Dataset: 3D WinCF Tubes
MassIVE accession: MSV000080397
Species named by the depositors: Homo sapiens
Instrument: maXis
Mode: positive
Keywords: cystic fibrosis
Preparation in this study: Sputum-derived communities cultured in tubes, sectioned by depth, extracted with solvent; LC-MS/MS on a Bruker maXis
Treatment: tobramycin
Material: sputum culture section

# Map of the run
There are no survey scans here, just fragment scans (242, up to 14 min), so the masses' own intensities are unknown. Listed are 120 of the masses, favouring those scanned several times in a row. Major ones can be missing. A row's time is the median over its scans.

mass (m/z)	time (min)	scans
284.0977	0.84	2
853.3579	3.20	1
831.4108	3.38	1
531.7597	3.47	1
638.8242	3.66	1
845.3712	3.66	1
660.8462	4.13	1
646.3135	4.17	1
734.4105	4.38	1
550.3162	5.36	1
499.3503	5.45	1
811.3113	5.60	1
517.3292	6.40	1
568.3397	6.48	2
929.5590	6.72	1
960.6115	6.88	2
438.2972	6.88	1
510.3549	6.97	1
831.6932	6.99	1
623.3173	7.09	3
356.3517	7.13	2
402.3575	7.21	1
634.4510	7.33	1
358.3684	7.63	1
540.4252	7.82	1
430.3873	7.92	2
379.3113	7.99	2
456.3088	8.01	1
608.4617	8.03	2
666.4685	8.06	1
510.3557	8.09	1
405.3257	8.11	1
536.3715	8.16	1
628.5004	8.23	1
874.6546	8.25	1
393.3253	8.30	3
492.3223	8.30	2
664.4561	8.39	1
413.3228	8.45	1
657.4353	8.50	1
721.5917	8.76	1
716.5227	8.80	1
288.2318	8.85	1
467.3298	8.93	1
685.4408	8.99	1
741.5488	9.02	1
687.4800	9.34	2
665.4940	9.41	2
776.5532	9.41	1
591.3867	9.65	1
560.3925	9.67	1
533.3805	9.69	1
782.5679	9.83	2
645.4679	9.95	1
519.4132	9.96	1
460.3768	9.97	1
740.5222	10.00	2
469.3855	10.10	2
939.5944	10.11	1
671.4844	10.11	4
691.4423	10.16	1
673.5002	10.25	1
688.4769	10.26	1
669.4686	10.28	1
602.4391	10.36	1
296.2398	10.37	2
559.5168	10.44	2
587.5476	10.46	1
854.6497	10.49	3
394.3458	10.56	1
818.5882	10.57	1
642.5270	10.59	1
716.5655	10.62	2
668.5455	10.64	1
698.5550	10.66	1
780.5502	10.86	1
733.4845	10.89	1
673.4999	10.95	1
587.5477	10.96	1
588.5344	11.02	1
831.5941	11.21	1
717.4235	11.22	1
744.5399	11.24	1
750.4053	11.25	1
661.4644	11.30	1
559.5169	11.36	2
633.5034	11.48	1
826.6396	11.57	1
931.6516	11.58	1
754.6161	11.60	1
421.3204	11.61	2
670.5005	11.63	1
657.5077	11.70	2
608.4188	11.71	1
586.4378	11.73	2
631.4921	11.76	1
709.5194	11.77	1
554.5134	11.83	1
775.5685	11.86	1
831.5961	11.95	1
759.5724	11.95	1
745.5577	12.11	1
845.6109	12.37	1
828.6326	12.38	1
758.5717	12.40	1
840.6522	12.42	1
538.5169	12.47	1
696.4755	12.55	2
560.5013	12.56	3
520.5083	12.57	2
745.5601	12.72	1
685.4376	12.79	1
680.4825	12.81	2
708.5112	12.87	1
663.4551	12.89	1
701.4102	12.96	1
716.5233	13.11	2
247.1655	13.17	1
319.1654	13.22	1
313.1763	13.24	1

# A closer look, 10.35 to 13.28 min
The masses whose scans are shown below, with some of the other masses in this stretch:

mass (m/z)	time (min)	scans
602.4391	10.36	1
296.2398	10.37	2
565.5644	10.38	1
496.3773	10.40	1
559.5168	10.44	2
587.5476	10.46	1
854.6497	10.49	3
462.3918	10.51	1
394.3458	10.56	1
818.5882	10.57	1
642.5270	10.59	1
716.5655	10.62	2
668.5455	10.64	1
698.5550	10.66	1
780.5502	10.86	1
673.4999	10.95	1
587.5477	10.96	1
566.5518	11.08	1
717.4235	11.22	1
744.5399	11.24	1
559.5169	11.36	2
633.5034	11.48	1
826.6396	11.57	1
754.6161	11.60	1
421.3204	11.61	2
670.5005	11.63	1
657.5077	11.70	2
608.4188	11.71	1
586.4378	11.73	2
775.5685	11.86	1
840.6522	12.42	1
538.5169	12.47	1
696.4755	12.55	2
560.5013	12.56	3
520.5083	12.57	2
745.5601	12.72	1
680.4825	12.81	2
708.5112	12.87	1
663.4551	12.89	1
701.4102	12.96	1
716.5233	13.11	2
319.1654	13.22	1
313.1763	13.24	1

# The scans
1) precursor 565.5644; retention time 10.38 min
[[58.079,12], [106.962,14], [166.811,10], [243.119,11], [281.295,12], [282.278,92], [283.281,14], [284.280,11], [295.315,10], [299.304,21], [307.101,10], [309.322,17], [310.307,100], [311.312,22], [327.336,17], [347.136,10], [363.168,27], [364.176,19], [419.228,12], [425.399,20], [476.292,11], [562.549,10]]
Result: Ion formula probably C36H73N2O2+. Some main peaks are unassigned, so the spectrum may be mixed.

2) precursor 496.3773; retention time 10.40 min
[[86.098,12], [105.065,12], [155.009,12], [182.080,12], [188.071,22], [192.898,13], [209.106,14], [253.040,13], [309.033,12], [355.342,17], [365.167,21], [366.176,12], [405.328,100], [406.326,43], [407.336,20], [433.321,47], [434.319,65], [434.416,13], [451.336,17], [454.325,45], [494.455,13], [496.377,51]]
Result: Ion formula probably C30H51NNaO3+. This ion alone may not settle the call.

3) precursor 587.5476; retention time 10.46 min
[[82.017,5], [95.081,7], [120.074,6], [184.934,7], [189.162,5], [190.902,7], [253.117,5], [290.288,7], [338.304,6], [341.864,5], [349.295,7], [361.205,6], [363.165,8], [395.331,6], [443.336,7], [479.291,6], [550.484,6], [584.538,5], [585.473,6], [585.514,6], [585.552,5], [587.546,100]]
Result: The ion is C36H72N2NaO2+. This ion alone may not settle the call.

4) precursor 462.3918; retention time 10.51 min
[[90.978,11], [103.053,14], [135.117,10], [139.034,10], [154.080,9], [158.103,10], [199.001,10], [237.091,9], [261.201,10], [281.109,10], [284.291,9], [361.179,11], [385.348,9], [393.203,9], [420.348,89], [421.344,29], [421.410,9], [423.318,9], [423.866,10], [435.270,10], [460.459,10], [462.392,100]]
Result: The ion is C27H53NNaO3+. This ion alone may not settle the call.

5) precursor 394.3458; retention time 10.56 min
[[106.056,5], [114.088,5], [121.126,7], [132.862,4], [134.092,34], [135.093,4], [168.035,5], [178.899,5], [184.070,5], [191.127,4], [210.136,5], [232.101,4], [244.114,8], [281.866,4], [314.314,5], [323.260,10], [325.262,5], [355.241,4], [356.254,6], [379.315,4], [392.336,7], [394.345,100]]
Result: The ion is C28H44N+. This scan alone may not settle the call.

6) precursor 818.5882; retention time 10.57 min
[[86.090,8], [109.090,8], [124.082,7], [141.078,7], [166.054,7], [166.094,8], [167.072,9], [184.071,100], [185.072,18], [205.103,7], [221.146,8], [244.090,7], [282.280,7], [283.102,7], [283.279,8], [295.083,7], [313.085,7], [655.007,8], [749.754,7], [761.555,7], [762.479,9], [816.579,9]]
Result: The ion is C44H85NO10P+. Likely class: Glycerophospholipids.
Peaks:
  282.280 = C18H36NO+

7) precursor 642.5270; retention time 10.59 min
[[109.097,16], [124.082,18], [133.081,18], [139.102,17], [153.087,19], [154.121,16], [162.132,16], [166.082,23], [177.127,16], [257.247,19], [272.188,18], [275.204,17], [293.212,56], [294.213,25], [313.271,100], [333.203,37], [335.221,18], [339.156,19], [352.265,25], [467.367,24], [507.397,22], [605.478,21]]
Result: Ion formula probably C37H72NO7+. This spectrum alone may not be enough to confirm it. Some main peaks are unassigned, so the spectrum may be mixed.

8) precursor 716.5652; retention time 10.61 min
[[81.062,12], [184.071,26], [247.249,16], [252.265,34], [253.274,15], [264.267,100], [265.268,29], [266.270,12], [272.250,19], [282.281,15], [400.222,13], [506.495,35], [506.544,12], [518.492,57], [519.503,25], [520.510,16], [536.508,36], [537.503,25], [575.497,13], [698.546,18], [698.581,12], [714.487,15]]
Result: Tentatively the lipid HexCer 34:1;O3 (C40H77NO9, [M+H]+).
Peaks:
  575.497 = C37H67O4+
  537.503 = C38H65O+
  520.510 = C34H66NO2+
  518.492 = C34H64NO2+
  506.495 = C33H64NO2+
  264.267 = C18H34N+

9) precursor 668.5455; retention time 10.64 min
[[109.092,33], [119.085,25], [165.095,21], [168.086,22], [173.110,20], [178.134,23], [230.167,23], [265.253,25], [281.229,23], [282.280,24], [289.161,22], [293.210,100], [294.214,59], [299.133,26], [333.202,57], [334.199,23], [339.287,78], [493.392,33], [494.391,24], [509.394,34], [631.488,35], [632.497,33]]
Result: Ion formula probably C39H74NO7+. This spectrum alone may not be enough to confirm it.
Peaks:
  339.287 = C21H39O3+
  334.199 = C19H28NO4+
  293.210 = C18H29O3+
  289.161 = C14H25O6+
  282.280 = C18H36NO+
  265.253 = C18H33O+
  168.086 = C5H14NO5+
  119.085 = C9H11+

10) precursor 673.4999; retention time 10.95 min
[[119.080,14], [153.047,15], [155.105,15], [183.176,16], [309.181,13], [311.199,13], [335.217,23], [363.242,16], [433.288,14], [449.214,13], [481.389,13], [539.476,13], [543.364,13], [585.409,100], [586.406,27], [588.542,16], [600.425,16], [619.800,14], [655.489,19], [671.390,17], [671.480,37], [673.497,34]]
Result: Mass differences fit H2O to 655.489. Small ions: 119.080 C4H11N2O2+. Tentative formulas, best first: C36H69N2O9+, score 0.11. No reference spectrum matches.

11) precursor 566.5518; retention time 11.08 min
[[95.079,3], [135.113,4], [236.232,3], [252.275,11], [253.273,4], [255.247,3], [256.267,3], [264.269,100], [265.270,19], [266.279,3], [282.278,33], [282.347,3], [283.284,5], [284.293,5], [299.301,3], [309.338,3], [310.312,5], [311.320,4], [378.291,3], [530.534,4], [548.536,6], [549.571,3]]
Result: Level 3: Cer 18:1;O2/18:0 | C36H71NO3 | [M+H]+.
Peaks:
  548.536 = C36H70NO2+ (loss of H2O)
  310.312 = C20H40NO+
  284.293 = C18H38NO+
  282.278 = C18H36NO+
  264.269 = C18H34N+

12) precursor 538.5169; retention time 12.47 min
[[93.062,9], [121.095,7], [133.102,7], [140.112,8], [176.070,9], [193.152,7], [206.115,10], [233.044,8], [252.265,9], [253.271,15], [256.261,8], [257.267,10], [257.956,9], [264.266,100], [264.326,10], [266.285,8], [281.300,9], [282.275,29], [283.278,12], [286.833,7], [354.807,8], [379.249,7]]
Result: Cer 18:1;O2/16:0, C34H67NO3, [M+H]+; ceramide by its class-specific fragments. Double-bond positions are not determined.
Peaks:
  266.285 = C18H36N+
  264.266 = C18H34N+
  256.261 = C16H34NO+

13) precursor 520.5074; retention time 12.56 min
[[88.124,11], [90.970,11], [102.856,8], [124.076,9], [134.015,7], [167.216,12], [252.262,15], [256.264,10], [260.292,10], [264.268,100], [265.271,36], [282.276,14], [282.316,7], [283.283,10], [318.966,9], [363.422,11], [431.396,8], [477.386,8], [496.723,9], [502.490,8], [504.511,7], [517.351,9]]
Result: ceramide; Cer 18:1;O2/16:0; C34H67NO3; [M+H-H2O]+. Double-bond positions are not determined.
Peaks:
  282.316 = C19H40N+
  282.276 = C18H36NO+
  264.268 = C18H34N+
  256.264 = C16H34NO+
  124.076 = C7H10NO+

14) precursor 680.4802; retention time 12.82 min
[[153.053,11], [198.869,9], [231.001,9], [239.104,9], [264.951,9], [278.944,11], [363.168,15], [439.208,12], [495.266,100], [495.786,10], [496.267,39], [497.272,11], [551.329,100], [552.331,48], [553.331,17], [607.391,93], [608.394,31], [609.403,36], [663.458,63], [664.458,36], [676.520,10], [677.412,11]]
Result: [M+NH4]+ of C42H63O4P, probably Tris(2,4-di-tert-butylphenyl)phosphate, CC(C)(C)c1ccc(OP(=O)(Oc2ccc(C(C)(C)C)cc2C(C)(C)C)Oc2ccc(C(C)(C)C)cc2C(C)(C)C)c(C(C)(C)C)c1. Likely class: Organic phosphoric acids and derivatives.
Peaks:
  609.403 = C38H58O4P+ (loss of C4H9N)
  607.391 = C38H56O4P+ (loss of C4H11N)
  551.329 = C34H48O4P+
  495.266 = C30H40O4P+
  363.168 = C20H28O4P+
Chance of each structure for C42H63O4P [M+NH4]+:
  Tris(2,4-di-tert-butylphenyl)phosphate, CC(C)(C)c1ccc(OP(=O)(Oc2ccc(C(C)(C)C)cc2C(C)(C)C)Oc2ccc(C(C)(C)C)cc2C(C)(C)C)c(C(C)(C)C)c1: 0.79
  not listed: 0.21

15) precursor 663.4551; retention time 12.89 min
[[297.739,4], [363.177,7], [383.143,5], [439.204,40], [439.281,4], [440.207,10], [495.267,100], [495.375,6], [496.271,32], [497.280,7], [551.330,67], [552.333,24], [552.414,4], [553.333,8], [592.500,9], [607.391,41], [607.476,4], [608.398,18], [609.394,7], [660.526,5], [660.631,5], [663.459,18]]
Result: Elutes with scan 14, and together they fit one molecule, C42H63O4P, as [M+NH4]+ there and [M+H]+ here. C42H63O4P, [M+H]+: Tris(2,4-di-tert-butylphenyl)phosphate or an isomer (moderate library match). CC(C)(C)c1ccc(OP(=O)(Oc2ccc(C(C)(C)C)cc2C(C)(C)C)Oc2ccc(C(C)(C)C)cc2C(C)(C)C)c(C(C)(C)C)c1. Belongs to Organic acids and derivatives / Organic phosphoric acids and derivatives.
Peaks:
  663.459 = C42H64O4P+ precursor
  607.391 = C38H56O4P+ (loss of C4H8)
  551.330 = C34H48O4P+
  495.267 = C30H40O4P+
  439.204 = C26H32O4P+

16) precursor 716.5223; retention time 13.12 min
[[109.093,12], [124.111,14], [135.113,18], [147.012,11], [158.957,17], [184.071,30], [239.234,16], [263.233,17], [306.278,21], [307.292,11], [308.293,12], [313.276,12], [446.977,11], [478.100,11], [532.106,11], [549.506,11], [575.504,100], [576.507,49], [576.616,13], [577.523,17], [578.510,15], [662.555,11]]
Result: The ion is C39H75NO8P+. Likely class: Glycerophospholipids.
Peaks:
  575.504 = C37H67O4+
  308.293 = C20H38NO+
  306.278 = C20H36NO+
  124.111 = C8H14N+

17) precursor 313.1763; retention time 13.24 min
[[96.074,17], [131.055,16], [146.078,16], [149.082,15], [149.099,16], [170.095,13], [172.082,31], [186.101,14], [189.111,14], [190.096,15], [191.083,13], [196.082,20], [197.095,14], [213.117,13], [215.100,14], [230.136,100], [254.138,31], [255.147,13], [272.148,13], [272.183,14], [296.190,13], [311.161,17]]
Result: Tentative formulas, best first: C15H25N2O5+, score 0.11. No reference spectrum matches.

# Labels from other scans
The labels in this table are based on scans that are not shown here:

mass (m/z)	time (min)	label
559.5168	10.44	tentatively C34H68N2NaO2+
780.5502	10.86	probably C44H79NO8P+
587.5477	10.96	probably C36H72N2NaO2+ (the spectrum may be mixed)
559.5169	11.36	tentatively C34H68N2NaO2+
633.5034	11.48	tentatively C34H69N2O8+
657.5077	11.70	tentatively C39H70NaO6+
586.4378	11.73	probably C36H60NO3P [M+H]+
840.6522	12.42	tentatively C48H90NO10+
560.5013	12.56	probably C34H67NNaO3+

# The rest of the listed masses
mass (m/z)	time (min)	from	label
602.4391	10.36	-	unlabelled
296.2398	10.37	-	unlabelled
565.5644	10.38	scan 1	tentatively C36H73N2O2+ (the spectrum may be mixed)
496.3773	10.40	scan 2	tentatively C30H51NNaO3+
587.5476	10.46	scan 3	probably C36H72N2NaO2+
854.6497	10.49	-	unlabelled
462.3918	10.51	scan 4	probably C27H53NNaO3+
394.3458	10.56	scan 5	probably C28H44N+
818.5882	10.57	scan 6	C44H85NO10P+
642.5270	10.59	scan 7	tentatively C37H72NO7+ (the spectrum may be mixed)
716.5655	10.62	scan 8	tentatively HexCer 34:1;O3, C40H77NO9 [M+H]+
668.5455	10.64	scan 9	tentatively C39H74NO7+
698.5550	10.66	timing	probably [M+H-H2O]+ of the molecule that gives 716.5655 (tentatively HexCer 34:1;O3)
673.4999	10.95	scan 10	unlabelled
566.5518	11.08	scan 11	Cer 18:1;O2/18:0, C36H71NO3 [M+H]+
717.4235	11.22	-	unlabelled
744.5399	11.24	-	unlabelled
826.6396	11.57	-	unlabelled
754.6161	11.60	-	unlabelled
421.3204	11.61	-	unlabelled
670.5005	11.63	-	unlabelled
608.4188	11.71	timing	probably [M+Na]+ of the molecule that gives 586.4378 (C36H60NO3P)
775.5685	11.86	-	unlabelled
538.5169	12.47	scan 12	Cer 18:1;O2/16:0, C34H67NO3 [M+H]+
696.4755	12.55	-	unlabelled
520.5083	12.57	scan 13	Cer 18:1;O2/16:0, C34H67NO3 [M+H-H2O]+
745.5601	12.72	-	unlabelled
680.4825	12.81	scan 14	likely Tris(2,4-di-tert-butylphenyl)phosphate, C42H63O4P [M+NH4]+, usually a lab contaminant
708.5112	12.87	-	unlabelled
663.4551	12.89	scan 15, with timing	probably [M+H]+ of the molecule that gives 680.4825 (likely Tris(2,4-di-tert-butylphenyl)phosphate), usually a lab contaminant
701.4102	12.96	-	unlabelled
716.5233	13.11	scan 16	C39H75NO8P+
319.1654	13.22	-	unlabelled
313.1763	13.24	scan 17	unlabelled

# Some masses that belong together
- At 10.62 min, 2 masses probably come from one molecule, tentatively HexCer 34:1;O3 (C40H77NO9): 716.5655 [M+H]+ and 698.5550 [M+H-H2O]+.
- At 11.73 min, 2 masses probably come from one molecule, C36H60NO3P: 586.4378 [M+H]+ and 608.4188 [M+Na]+.
- At 12.81 min, 2 masses probably come from one molecule, likely Tris(2,4-di-tert-butylphenyl)phosphate (C42H63O4P), usually a lab contaminant: 680.4825 [M+NH4]+ and 663.4551 [M+H]+.